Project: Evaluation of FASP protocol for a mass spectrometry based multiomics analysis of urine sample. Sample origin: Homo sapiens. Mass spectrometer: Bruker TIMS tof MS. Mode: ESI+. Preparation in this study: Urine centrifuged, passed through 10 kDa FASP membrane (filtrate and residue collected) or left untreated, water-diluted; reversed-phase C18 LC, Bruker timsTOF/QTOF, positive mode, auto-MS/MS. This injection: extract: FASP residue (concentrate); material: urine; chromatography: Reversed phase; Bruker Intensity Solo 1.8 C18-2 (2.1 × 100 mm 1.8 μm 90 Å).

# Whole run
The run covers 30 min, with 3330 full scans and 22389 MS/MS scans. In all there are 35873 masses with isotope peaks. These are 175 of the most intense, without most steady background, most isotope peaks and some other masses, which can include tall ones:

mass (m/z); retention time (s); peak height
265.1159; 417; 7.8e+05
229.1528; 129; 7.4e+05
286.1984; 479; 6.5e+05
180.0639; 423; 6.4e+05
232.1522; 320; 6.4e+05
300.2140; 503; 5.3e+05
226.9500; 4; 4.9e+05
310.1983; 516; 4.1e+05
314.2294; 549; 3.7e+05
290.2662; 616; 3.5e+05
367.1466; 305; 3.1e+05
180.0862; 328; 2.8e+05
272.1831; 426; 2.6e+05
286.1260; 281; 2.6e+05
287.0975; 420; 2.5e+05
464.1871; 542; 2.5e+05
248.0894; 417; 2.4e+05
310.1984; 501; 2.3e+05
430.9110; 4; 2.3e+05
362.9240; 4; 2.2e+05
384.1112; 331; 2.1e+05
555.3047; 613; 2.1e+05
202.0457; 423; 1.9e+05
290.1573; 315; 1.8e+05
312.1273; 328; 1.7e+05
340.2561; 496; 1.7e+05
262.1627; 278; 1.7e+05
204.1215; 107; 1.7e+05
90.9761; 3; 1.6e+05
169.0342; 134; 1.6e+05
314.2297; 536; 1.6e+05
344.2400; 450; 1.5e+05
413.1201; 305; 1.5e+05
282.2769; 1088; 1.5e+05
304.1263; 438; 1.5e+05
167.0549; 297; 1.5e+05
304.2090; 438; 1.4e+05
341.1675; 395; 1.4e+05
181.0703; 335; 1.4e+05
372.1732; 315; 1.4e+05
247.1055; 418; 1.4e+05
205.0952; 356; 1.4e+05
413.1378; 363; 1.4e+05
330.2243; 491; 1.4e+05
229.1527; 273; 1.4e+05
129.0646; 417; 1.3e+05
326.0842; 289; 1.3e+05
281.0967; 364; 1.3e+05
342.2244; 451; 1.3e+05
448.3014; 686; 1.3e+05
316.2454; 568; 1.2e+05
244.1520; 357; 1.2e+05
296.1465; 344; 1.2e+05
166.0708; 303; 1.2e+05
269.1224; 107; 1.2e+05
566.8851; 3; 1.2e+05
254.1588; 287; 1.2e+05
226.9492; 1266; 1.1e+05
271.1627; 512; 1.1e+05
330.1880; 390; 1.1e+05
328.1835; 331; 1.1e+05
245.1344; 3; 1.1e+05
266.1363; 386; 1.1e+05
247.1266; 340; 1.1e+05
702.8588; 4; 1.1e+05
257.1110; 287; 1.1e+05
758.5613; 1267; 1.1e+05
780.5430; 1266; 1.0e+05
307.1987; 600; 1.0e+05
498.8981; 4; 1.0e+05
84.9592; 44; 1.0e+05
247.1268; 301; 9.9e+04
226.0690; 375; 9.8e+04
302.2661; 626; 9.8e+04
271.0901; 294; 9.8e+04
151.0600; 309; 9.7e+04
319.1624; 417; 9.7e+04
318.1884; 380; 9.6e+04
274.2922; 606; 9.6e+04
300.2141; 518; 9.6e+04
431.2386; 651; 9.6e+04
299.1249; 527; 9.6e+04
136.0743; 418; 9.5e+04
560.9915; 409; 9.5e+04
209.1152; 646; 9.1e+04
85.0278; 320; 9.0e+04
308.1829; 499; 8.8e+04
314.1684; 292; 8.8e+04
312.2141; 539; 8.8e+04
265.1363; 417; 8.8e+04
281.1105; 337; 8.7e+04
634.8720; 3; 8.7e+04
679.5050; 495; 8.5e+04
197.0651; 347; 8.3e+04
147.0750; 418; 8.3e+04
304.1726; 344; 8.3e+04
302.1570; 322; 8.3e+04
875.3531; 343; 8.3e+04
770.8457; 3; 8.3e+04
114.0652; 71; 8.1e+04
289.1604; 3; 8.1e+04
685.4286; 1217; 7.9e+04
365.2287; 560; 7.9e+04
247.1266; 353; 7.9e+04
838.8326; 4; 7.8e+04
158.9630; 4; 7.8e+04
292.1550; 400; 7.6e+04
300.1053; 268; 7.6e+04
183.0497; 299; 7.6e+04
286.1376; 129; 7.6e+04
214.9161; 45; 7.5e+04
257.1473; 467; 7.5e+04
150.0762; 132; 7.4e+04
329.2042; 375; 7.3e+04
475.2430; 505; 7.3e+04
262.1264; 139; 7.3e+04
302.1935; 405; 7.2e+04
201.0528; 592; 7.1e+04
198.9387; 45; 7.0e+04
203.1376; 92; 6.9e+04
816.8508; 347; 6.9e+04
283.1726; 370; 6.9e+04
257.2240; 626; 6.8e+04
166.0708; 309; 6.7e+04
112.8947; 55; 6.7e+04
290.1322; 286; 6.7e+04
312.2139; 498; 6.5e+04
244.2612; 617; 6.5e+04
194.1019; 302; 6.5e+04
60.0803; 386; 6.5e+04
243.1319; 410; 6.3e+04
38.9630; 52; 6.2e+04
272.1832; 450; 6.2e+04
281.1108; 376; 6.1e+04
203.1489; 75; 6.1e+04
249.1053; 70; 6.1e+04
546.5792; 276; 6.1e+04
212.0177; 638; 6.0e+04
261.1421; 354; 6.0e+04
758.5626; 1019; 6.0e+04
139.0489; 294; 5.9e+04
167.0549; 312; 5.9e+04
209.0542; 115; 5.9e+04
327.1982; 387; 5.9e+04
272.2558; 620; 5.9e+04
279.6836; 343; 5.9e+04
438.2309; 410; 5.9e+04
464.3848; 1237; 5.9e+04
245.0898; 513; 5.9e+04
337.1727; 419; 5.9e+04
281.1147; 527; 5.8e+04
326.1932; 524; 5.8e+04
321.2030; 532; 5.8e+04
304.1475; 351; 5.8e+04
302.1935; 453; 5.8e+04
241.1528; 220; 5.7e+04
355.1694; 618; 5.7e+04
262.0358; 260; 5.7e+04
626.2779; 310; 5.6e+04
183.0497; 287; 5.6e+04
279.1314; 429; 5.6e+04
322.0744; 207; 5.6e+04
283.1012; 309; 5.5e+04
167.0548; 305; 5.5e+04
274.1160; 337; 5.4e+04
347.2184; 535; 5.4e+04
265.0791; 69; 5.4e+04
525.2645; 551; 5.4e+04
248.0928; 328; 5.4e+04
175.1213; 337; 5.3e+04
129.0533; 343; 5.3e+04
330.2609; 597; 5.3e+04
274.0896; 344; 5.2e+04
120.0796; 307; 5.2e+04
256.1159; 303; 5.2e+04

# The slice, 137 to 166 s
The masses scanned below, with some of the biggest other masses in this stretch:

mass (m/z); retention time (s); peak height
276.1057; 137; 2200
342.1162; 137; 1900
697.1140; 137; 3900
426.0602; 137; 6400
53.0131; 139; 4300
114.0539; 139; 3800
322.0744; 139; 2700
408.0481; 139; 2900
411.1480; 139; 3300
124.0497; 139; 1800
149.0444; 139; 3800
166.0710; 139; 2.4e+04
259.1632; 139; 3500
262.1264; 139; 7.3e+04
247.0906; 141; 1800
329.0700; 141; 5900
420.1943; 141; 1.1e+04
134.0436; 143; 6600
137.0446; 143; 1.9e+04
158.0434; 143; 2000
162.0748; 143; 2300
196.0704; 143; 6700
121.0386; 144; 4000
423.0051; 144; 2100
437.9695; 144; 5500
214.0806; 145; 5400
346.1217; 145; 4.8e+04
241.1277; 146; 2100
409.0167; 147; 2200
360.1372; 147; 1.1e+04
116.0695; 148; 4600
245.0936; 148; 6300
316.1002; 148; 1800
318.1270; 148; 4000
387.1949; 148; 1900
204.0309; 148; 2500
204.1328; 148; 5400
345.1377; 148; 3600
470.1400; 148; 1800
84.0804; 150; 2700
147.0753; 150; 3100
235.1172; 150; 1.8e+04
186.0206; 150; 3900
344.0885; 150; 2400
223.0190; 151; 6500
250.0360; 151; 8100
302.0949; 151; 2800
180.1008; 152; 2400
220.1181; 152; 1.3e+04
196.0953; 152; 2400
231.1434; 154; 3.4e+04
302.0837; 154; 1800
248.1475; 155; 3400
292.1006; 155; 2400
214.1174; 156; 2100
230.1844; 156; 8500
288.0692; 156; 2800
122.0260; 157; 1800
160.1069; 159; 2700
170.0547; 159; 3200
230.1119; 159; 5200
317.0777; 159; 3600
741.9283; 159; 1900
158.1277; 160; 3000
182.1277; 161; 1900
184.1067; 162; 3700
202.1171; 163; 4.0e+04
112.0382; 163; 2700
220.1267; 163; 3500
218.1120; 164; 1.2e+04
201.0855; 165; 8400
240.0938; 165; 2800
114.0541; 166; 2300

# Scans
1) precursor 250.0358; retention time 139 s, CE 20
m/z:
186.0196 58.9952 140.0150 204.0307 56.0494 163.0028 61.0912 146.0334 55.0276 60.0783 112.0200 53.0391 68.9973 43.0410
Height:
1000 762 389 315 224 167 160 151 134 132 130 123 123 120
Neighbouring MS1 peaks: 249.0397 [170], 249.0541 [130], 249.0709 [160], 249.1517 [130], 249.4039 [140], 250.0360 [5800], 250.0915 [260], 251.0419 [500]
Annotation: Ion formula C8H12NO6S+; adduct and structure open.
Fragment ions: 53.0391 C4H5+ | 56.0494 C3H6N+ | 58.9952 C2H3S+ | 68.9973 C3HO2+ | 112.0200 C5H6NS+ | 140.0150 C6H6NOS+ | 186.0196 C7H8NO3S+ (CH2O2 + H2O lost) | 204.0307 C7H10NO4S+ (CH2O2 lost)

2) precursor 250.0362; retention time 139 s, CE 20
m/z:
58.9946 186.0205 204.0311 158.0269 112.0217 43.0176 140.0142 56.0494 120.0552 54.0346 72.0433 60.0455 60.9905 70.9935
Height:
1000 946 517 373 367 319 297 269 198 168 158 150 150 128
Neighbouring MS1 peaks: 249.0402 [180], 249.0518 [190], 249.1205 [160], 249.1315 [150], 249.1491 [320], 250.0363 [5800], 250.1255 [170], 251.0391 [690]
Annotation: Best ion formula, uncertain: C8H12NO6S+. A better scan would help confirm this.
Fragment ions: 43.0176 C2H3O+ | 56.0494 C3H6N+ | 58.9946 C2H3S+ | 70.9935 C3H3S+ | 72.0433 C3H6NO+ | 120.0552 C8H8O+• | 186.0205 C7H8NO3S+ (CH2O2 + H2O lost) | 204.0311 C7H10NO4S+ (CH2O2 lost)

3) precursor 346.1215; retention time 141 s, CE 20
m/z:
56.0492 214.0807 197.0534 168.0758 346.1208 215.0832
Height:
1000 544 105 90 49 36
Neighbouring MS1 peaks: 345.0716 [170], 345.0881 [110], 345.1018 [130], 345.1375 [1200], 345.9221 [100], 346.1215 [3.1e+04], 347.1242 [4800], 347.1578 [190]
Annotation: [M+H]+ of C13H19N3O8; best candidate, uncertain: 3-(3-amino-3-carboxypropyl)uridine, NC(CCn1c(=O)ccn(C2OC(CO)C(O)C2O)c1=O)C(=O)O.
Possible structures for C13H19N3O8 [M+H]+ (probability): 3-(3-amino-3-carboxypropyl)uridine, NC(CCn1c(=O)ccn(C2OC(CO)C(O)C2O)c1=O)C(=O)O 0.65 | something else 0.35
Fragment ions: 56.0492 C3H6N+ | 168.0758 C7H10N3O2+ | 197.0534 C8H9N2O4+ | 214.0807 C8H12N3O4+ | 346.1208 precursor

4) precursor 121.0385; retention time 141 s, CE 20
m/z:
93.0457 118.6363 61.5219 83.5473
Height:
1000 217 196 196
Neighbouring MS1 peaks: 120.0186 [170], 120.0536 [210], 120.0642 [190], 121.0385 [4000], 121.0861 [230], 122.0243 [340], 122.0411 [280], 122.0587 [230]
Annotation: Ion formula C6H5N2O+; adduct and structure open. A better scan would help confirm this.

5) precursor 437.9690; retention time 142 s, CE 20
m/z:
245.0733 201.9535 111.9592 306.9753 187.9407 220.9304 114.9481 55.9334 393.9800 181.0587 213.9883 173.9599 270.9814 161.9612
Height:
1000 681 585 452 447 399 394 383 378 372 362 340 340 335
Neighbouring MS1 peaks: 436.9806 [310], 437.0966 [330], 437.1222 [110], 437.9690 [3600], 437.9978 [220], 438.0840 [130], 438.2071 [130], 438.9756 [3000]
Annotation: Precursor loses CO2 to 393.9800. Formula: undetermined. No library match.

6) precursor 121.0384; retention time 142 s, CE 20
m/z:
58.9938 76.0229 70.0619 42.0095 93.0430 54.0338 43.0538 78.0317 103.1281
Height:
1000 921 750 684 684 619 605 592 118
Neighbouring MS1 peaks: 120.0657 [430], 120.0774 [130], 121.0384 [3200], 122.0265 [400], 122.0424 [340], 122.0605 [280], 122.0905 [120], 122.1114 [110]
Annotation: Best ion formula, uncertain: C6H5N2O+. A better scan would help confirm this. Much of the strong signal is not assigned to this ion.

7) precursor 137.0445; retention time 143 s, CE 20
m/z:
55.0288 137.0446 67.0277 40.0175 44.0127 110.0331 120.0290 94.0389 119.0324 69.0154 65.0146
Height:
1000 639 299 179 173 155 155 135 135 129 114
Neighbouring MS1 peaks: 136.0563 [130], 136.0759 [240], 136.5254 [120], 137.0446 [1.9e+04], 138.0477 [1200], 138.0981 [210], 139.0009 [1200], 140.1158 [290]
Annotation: C5H5N4O+; most likely C5H4N4O as [M+H]+. No structure assigned. A better scan would help confirm this.
Possible structures for C5H4N4O [M+H]+ (probability): Allopurinol, Oc1ncnc2n[nH]cc12 0.39 | Hypoxanthine, Oc1ncnc2nc[nH]c12 0.18 | 1H-imidazo[4,5-d][1,2,6]oxadiazepine, C1=NOC=Nc2nc[nH]c21 0.10 | something else 0.33
Fragment ions: 40.0175 C2H2N+ (C3H3N3O lost) | 44.0127 CH2NO+ (C4H3N3 lost) | 55.0288 C2H3N2+ (C3H2N2O lost) | 67.0277 C3H3N2+ (C2H2N2O lost) | 94.0389 C4H4N3+ (HNCO lost) | 137.0446 precursor

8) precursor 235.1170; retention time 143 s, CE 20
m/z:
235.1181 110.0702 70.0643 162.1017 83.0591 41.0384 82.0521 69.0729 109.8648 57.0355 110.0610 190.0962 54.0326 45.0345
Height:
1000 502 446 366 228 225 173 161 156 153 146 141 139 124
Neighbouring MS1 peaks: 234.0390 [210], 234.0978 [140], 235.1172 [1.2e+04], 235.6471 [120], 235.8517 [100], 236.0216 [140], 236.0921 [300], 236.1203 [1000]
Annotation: [M+H]+ of C11H14N4O2; best candidate, uncertain: Cyclo(his-pro), O=C1C(Cc2cnc[nH]2)N=C(O)C2CCCN12. Likely class: Carboxylic acids and derivatives.
Possible structures for C11H14N4O2 [M+H]+ (probability): Cyclo(his-pro), O=C1C(Cc2cnc[nH]2)N=C(O)C2CCCN12 0.62 | something else 0.38
Fragment ions: 41.0384 C3H5+ | 54.0326 C3H4N+ | 70.0643 C4H8N+ | 83.0591 C4H7N2+ | 110.0702 C5H8N3+ | 162.1017 C9H12N3+ (C2H3NO2 lost) | 190.0962 C10H12N3O+ (CH3NO lost) | 235.1181 precursor

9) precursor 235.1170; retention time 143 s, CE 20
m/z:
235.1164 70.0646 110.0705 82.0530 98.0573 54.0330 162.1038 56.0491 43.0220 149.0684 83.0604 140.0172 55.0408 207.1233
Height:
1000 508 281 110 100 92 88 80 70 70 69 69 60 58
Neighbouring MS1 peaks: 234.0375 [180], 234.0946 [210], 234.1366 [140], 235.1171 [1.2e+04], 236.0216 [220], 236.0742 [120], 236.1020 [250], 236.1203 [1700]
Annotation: [M+H]+ of C11H14N4O2; best candidate, uncertain: Cyclo(his-pro), O=C1C(Cc2cnc[nH]2)N=C(O)C2CCCN12. Likely class: Carboxylic acids and derivatives.
Possible structures for C11H14N4O2 [M+H]+ (probability): Cyclo(his-pro), O=C1C(Cc2cnc[nH]2)N=C(O)C2CCCN12 0.62 | something else 0.38
Fragment ions: 54.0330 C3H4N+ | 56.0491 C3H6N+ | 70.0646 C4H8N+ | 83.0604 C4H7N2+ | 110.0705 C5H8N3+ | 207.1233 C10H15N4O+ (CO lost) | 235.1164 precursor

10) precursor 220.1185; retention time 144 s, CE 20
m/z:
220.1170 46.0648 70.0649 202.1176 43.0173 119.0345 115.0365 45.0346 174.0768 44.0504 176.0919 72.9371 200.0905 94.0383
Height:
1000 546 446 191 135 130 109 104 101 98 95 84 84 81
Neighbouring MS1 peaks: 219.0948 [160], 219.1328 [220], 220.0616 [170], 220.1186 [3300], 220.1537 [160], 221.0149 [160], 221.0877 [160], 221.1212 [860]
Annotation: Precursor loses C2H6O to 174.0768. Small ions: 119.0345 C5H3N4+, 70.0649 C4H8N+, 46.0648 C2H8N+, 43.0173 C2H3O+. Often a marker: 70.0649 (proline immonium); isomers are possible. Formula: undetermined. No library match.

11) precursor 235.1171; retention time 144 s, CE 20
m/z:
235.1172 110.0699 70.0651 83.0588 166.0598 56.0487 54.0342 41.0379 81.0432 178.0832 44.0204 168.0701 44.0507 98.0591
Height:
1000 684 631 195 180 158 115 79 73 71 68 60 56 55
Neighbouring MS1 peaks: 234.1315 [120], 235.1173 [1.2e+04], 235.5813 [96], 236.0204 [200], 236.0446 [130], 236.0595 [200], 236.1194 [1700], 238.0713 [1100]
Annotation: [M+H]+ of C11H14N4O2; best candidate, uncertain: Cyclo(his-pro), O=C1C(Cc2cnc[nH]2)N=C(O)C2CCCN12. Likely class: Carboxylic acids and derivatives.
Possible structures for C11H14N4O2 [M+H]+ (probability): Cyclo(his-pro), O=C1C(Cc2cnc[nH]2)N=C(O)C2CCCN12 0.62 | something else 0.38
Fragment ions: 41.0379 C3H5+ | 54.0342 C3H4N+ | 56.0487 C3H6N+ | 70.0651 C4H8N+ | 81.0432 C4H5N2+ | 83.0588 C4H7N2+ | 98.0591 C5H8NO+ | 110.0699 C5H8N3+ | 166.0598 C7H8N3O2+ (C4H7N lost) | 178.0832 C8H10N4O+• | 235.1172 precursor

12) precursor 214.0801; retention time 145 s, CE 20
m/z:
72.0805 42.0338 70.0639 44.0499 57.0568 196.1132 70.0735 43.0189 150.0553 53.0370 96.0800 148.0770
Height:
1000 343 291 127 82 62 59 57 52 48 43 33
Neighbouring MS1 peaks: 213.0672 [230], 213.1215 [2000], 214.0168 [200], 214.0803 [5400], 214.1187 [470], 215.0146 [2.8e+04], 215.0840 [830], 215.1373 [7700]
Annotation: Comes out with scan 3, whose fragments include this mass, so it may be a piece broken off in the ion source. Going by this scan only: Best ion formula, uncertain: C8H12N3O4+. Another ion of the same compound would help confirm this.
Fragment ions: 42.0338 C2H4N+ | 44.0499 C2H6N+ | 70.0639 C4H8N+ | 72.0805 C4H10N+ | 96.0800 C6H10N+

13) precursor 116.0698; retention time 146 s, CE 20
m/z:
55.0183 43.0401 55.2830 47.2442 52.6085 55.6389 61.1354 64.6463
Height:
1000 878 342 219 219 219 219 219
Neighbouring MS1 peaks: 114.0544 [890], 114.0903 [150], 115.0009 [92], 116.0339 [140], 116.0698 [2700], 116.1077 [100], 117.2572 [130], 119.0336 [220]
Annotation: Best ion formula, uncertain: C5H10NO2+. A better scan would help confirm this. Much of the strong signal is not assigned to this ion.

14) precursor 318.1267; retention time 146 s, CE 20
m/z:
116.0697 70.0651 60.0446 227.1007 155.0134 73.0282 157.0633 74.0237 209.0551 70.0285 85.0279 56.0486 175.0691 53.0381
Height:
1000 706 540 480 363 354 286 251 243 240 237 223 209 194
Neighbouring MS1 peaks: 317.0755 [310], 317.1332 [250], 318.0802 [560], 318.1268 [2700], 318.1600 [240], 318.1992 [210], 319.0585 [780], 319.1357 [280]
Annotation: Best ion formula, uncertain: C12H20N3O7+.
Possible structures for C12H19N3O7 [M+H]+ (probability): Ser-Asp-Pro, NC(CO)C(=O)NC(CC(=O)O)C(=O)N1CCCC1C(=O)O 0.27 | Asp-Ser-Pro, NC(CC(=O)O)C(=O)NC(CO)C(=O)N1CCCC1C(=O)O 0.07 | something else 0.66
Fragment ions: 53.0381 C4H5+ | 56.0486 C3H6N+ | 60.0446 C2H6NO+ | 70.0285 C3H4NO+ | 70.0651 C4H8N+ | 73.0282 C3H5O2+ | 74.0237 C2H4NO2+ | 85.0279 C4H5O2+ | 116.0697 C5H10NO2+ | 157.0633 C11H9O+ | 175.0691 C6H11N2O4+ | 209.0551 C9H9N2O4+ | 227.1007 C10H15N2O4+ (C2H5NO3 lost)

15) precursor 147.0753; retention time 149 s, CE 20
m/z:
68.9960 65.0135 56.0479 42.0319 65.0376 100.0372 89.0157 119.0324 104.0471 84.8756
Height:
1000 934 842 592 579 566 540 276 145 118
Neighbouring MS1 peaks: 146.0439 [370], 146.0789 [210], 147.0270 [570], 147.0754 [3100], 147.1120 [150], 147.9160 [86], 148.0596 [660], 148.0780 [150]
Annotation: Best ion formula, uncertain: C5H11N2O3+. A better scan would help confirm this.

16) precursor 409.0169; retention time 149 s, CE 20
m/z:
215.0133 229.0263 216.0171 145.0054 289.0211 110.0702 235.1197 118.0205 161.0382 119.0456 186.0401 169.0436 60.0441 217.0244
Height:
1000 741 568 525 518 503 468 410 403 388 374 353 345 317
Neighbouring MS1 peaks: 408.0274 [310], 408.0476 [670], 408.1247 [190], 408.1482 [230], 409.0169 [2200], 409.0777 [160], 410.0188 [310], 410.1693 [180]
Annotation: Small ions: 110.0702 C5H8N3+, 60.0441 C2H6NO+. Often a marker: 110.0702 (histidine immonium); isomers are possible. Formula: undetermined. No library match.

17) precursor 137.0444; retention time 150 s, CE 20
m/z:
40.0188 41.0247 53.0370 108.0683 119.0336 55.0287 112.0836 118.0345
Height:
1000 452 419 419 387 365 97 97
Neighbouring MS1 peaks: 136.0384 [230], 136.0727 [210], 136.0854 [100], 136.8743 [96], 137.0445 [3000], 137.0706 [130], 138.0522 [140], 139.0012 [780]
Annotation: C5H5N4O+; most likely C5H4N4O as [M+H]+. No structure assigned.
Possible structures for C5H4N4O [M+H]+ (probability): Allopurinol, Oc1ncnc2n[nH]cc12 0.45 | 9-hydroxypurine, On1cnc2cncnc21 0.05 | 2-Hydroxypurine, O=c1ncc2[nH]cnc2[nH]1 0.03 | something else 0.47
Fragment ions: 40.0188 C2H2N+ (C3H3N3O lost) | 55.0287 C2H3N2+ (C3H2N2O lost) | 119.0336 C5H3N4+ (H2O lost)

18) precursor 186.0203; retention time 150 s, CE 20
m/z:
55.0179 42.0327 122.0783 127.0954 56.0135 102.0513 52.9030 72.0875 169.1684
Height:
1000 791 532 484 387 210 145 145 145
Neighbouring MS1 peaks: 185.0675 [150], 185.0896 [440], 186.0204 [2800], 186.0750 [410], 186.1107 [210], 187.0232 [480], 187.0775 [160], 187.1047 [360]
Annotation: Appears at about the same time as scan 2, which has this ion among its fragments, so it may be a piece broken off in the ion source. From this scan alone: Best ion formula, uncertain: C7H8NO3S+. May be an in-source fragment.
Fragment ions: 42.0327 C2H4N+ | 55.0179 C3H3O+ | 56.0135 C2H2NO+

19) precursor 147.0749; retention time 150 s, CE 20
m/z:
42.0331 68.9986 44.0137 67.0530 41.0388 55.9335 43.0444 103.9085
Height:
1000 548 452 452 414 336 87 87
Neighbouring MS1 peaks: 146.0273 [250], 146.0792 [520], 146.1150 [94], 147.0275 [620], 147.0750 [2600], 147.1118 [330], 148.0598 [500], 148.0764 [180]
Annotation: Ion formula C5H11N2O3+; adduct and structure open.
Fragment ions: 41.0388 C3H5+ | 42.0331 C2H4N+ | 44.0137 CH2NO+

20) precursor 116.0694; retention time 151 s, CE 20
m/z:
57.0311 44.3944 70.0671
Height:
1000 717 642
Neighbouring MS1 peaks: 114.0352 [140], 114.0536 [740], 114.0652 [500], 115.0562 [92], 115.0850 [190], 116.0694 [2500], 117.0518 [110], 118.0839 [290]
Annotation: Ion formula C5H10NO2+; adduct and structure open. A better scan would help confirm this. Much of the strong signal is not assigned to this ion.

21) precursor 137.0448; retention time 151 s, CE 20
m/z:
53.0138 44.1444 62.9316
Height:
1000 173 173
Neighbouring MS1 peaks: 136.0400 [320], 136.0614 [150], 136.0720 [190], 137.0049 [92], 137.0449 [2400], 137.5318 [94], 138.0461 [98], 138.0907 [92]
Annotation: [M+H]+ of C5H4N4O; best candidate, uncertain: Hypoxanthine, Oc1ncnc2nc[nH]c12. Likely class: Imidazopyrimidines. A better scan would help confirm this.
Possible structures for C5H4N4O [M+H]+ (probability): Hypoxanthine, Oc1ncnc2nc[nH]c12 0.66 | Allopurinol, Oc1ncnc2n[nH]cc12 0.06 | something else 0.28
Fragment ions: 53.0138 C2HN2+ (C3H4N2O lost)

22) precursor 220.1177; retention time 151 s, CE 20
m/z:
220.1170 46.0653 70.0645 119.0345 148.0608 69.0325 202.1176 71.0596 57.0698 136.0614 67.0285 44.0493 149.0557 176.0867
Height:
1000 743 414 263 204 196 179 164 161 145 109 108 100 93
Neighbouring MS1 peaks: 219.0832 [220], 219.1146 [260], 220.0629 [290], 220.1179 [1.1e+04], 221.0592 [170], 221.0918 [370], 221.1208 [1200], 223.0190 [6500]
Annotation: Ranked ion formulas (unconfirmed): C10H14N5O+ 0.77. Assuming C10H14N5O+: peaks explained: 148.0608 C6H6N5+, 136.0614 C5H6N5+, 119.0345 C5H3N4+, 71.0596 C3H7N2+, 70.0645 C4H8N+, 69.0325 C4H5O+, 67.0285 C3H3N2+, 57.0698 C4H9+, 46.0653 C2H8N+, 44.0493 C2H6N+. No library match.

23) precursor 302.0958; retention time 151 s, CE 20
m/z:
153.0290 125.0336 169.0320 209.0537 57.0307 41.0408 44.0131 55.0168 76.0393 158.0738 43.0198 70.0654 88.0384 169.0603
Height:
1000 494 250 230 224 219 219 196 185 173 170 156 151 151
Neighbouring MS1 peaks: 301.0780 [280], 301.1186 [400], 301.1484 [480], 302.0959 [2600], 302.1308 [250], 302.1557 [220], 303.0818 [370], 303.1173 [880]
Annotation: C11H16N3O7+; most likely C11H15N3O7 as [M+H]+. No structure assigned.
Possible structures for C11H15N3O7 [M+H]+ (probability): 5-Carbamoylmethyl uridine, NC(=O)Cc1cn(C2OC(CO)C(O)C2O)c(=O)[nH]c1=O 0.38 | O=CNCc1cn(C2OC(CO)C(O)C2O)c(=O)[nH]c1=O 0.10 | something else 0.52
Fragment ions: 44.0131 CH2NO+ | 55.0168 C3H3O+ | 70.0654 C4H8N+ | 76.0393 C2H6NO2+ | 88.0384 C3H6NO2+ | 125.0336 C5H5N2O2+ | 153.0290 C6H5N2O3+ | 169.0603 C7H9N2O3+ | 209.0537 C9H9N2O4+ (C2H7NO3 lost)

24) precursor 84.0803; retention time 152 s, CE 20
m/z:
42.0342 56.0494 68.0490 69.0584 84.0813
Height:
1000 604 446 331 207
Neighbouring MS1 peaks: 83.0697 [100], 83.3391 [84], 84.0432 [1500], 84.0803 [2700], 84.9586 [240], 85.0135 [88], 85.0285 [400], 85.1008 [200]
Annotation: Best ion formula, uncertain: C5H10N+.
Possible structures for C5H9N [M+H]+ (probability): Pentanenitrile, CCCCC#N 0.25 | 1,2,3,6-Tetrahydropyridine, C1=CCNCC1 0.05 | Tetrahydropyridine, C1=CNCCC1 0.03 | something else 0.67
Fragment ions: 42.0342 C2H4N+ (C3H6 lost) | 56.0494 C3H6N+ (C2H4 lost) | 68.0490 C4H6N+ (CH4 lost)

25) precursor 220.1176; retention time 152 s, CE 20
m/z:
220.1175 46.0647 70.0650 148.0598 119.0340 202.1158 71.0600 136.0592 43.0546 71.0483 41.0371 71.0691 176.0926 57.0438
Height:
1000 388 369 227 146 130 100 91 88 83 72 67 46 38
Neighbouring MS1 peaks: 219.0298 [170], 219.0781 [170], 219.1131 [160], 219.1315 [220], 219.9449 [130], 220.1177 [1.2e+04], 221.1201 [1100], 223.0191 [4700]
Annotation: Best ion formula, uncertain: C10H14N5O+. This spectrum alone may not be enough to confirm it.
Possible structures for C10H13N5O [M+H]+ (probability): Zeatin, CC(=CCNc1nc[nH]c2ncnc1-2)CO 0.15 | something else 0.85
Fragment ions: 43.0546 C3H7+ | 46.0647 C2H8N+ | 57.0438 C2H5N2+ | 70.0650 C4H8N+ | 71.0483 C4H7O+ | 71.0600 C3H7N2+ | 119.0340 C5H3N4+ | 148.0598 C6H6N5+ (C4H8O lost) | 176.0926 C8H10N5+ (C2H4O lost) | 220.1175 precursor

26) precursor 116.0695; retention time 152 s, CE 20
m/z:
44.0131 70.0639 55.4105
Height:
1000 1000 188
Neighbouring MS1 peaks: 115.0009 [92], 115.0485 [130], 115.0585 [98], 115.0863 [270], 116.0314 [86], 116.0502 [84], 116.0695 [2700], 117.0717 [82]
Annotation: Best ion formula, uncertain: C5H10NO2+. A better scan would help confirm this.
Fragment ions: 44.0131 CH2NO+ (C4H8O lost) | 70.0639 C4H8N+ (CH2O2 lost)

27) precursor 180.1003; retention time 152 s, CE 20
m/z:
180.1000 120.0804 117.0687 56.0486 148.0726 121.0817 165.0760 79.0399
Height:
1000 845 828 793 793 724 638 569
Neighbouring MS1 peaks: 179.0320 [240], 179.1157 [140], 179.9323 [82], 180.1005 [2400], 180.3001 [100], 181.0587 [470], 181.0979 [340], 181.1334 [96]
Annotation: C10H14NO2+; most likely C10H13NO2 as [M+H]+. No structure assigned.

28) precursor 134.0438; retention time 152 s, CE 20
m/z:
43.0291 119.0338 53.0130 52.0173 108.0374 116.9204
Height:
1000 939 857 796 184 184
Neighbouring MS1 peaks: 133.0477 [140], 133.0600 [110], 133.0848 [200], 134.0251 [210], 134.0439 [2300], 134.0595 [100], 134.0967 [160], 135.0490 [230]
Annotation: Small ions: 53.0130 C2HN2+. Formula: undetermined. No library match.

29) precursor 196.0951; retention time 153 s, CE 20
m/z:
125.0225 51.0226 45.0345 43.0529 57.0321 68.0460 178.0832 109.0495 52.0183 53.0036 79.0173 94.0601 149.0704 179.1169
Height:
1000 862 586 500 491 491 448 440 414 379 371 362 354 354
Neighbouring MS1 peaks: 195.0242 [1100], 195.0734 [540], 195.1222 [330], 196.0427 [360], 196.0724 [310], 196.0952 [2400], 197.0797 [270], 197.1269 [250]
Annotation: Best ion formula, uncertain: C10H14NO3+.

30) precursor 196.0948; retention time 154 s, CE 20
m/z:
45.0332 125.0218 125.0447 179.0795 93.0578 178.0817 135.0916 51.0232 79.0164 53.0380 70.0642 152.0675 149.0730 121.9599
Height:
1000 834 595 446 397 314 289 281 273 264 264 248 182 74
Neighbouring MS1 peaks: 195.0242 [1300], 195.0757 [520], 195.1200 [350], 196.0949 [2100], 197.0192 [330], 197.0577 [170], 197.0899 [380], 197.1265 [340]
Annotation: Ion formula C10H14NO3+; adduct and structure open.
Fragment ions: 45.0332 C2H5O+ | 51.0232 C4H3+ | 53.0380 C4H5+ | 70.0642 C4H8N+ | 79.0164 C5H3O+ | 125.0218 C6H5O3+ (C4H9N lost)

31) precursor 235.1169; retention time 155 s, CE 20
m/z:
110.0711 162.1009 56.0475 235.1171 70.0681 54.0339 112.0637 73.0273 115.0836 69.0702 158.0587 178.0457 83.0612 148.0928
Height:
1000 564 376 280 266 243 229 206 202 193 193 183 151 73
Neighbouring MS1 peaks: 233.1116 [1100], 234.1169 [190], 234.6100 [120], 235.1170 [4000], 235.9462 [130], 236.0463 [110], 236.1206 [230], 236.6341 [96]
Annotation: Cyclo(his-pro), O=C1C(Cc2cnc[nH]2)N=C(O)C2CCCN12; C11H14N4O2, [M+H]+. No standard was run.
Possible structures for C11H14N4O2 [M+H]+ (probability): Cyclo(his-pro), O=C1C(Cc2cnc[nH]2)N=C(O)C2CCCN12 1.00 | something else 0.00
Fragment ions: 54.0339 C3H4N+ | 69.0702 C5H9+ | 73.0273 C3H5O2+ | 110.0711 C5H8N3+ histidine immonium | 158.0587 C10H8NO+ (CH7N3O lost) | 162.1009 C9H12N3+ (C2H3NO2 lost) | 235.1171 precursor

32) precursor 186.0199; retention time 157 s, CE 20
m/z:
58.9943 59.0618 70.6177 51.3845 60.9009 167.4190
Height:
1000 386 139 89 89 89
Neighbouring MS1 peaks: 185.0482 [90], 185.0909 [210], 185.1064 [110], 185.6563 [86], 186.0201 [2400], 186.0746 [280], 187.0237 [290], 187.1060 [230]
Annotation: This mass peaks at the same time as that of scan 2, which has this ion among its fragments, so it may be a piece broken off in the ion source. From this scan alone: Best ion formula, uncertain: C7H8NO3S+. May be an in-source fragment.
Fragment ions: 58.9943 C2H3S+

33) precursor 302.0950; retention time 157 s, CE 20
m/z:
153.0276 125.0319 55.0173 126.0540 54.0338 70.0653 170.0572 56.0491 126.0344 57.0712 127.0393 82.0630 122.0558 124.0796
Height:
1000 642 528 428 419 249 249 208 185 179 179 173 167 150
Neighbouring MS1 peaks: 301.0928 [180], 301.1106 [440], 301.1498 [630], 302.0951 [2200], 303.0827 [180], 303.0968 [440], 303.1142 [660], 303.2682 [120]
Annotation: Best ion formula, uncertain: C11H16N3O7+.
Possible structures for C11H15N3O7 [M+H]+ (probability): 5-Carbamoylmethyl uridine, NC(=O)Cc1cn(C2OC(CO)C(O)C2O)c(=O)[nH]c1=O 0.29 | Nc1nc(=O)n(C2OC(CO)C(O)C2O)cc1C(=O)CO 0.09 | something else 0.62
Fragment ions: 54.0338 C3H4N+ | 55.0173 C3H3O+ | 56.0491 C3H6N+ | 70.0653 C4H8N+ | 126.0540 C6H8NO2+ | 153.0276 C6H5N2O3+

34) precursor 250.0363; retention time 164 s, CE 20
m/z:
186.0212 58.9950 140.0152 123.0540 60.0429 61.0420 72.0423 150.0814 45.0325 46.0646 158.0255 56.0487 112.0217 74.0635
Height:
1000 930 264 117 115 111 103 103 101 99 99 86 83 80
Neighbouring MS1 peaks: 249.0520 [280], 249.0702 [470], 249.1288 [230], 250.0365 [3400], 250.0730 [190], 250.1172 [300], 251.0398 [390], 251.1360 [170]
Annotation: Best ion formula, uncertain: C8H12NO6S+. A better scan would help confirm this.
Fragment ions: 45.0325 C2H5O+ | 46.0646 C2H8N+ | 56.0487 C3H6N+ | 58.9950 C2H3S+ | 112.0217 C5H6NS+ | 140.0152 C6H6NOS+ | 158.0255 C6H8NO2S+ (C2H4O4 lost) | 186.0212 C7H8NO3S+ (CH2O2 + H2O lost)

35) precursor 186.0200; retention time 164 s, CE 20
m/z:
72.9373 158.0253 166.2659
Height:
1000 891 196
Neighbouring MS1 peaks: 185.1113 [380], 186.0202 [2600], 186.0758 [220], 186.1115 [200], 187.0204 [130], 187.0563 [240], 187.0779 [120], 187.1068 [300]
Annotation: This mass peaks at the same time as that of scan 2, whose fragments include this mass, so it may be a piece formed before the scan. Going by this scan only: Best ion formula, uncertain: C7H8NO3S+. May be an in-source fragment. Much of the strong signal is not assigned to this ion.

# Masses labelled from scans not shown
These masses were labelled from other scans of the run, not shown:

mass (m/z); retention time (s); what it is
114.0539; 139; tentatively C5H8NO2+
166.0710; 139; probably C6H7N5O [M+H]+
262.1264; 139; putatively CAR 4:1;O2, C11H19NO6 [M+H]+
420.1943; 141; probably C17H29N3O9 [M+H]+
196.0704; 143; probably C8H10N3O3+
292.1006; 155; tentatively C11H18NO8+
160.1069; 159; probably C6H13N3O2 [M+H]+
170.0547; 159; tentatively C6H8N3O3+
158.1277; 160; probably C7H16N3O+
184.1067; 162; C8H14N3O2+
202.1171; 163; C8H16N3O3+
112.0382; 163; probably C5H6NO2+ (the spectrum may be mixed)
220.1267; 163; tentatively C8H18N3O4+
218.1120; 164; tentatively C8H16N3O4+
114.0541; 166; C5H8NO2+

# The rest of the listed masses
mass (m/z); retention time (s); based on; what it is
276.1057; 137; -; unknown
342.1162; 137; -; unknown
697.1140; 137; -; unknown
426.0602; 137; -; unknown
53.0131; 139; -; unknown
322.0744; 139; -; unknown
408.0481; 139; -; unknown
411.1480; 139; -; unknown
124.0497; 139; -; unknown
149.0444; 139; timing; probably [M+H-NH3]+ of the molecule that gives 166.0710 (C6H7N5O)
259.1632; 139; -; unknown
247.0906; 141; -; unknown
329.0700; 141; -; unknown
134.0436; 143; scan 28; unknown
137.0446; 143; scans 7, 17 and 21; tentatively Hypoxanthine, C5H4N4O [M+H]+
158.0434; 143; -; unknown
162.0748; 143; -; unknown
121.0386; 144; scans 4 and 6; probably C6H5N2O+
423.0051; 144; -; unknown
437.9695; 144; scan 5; unknown
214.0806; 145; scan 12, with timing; C8H12N3O4+, probably an in-source fragment of the molecule that gives 346.1217 (tentatively 3-(3-amino-3-carboxypropyl)uridine)
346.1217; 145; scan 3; tentatively 3-(3-amino-3-carboxypropyl)uridine, C13H19N3O8 [M+H]+
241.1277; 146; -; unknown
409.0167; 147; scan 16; unknown
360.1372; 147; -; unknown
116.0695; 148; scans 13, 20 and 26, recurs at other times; tentatively C5H10NO2+ (the spectrum may be mixed) (perhaps background, or a peak's tail)
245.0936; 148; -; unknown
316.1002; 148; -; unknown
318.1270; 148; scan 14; tentatively C12H20N3O7+
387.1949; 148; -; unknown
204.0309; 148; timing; probably an in-source fragment of the molecule that gives 250.0360 (C8H12NO6S+)
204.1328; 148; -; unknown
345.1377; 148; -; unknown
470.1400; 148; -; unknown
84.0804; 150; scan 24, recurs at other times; tentatively C5H10N+ (perhaps background, or a peak's tail)
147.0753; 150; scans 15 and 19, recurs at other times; tentatively C5H11N2O3+ (perhaps background, or a peak's tail)
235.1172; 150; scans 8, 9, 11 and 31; Cyclo(his-pro), C11H14N4O2 [M+H]+
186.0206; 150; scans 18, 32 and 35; tentatively C7H8NO3S+
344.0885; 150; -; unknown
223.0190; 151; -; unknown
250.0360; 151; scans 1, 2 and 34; C8H12NO6S+
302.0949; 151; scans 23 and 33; probably C11H15N3O7 [M+H]+
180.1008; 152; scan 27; probably C10H13NO2 [M+H]+
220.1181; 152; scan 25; tentatively C10H14N5O+
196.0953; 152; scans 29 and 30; tentatively C10H14NO3+
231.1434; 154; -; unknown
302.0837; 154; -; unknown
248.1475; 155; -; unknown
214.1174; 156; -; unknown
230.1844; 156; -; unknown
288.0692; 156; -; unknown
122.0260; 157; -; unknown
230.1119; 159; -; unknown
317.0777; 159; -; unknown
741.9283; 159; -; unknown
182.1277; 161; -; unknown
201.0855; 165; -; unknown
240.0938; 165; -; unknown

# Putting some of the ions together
- At 139 s, 2 masses probably come from one molecule, C6H7N5O: 166.0710 [M+H]+ and 149.0444 [M+H-NH3]+.
- At 145 s, 2 masses probably come from one molecule, tentatively 3-(3-amino-3-carboxypropyl)uridine (C13H19N3O8): 346.1217 [M+H]+ and 214.0806 fragment.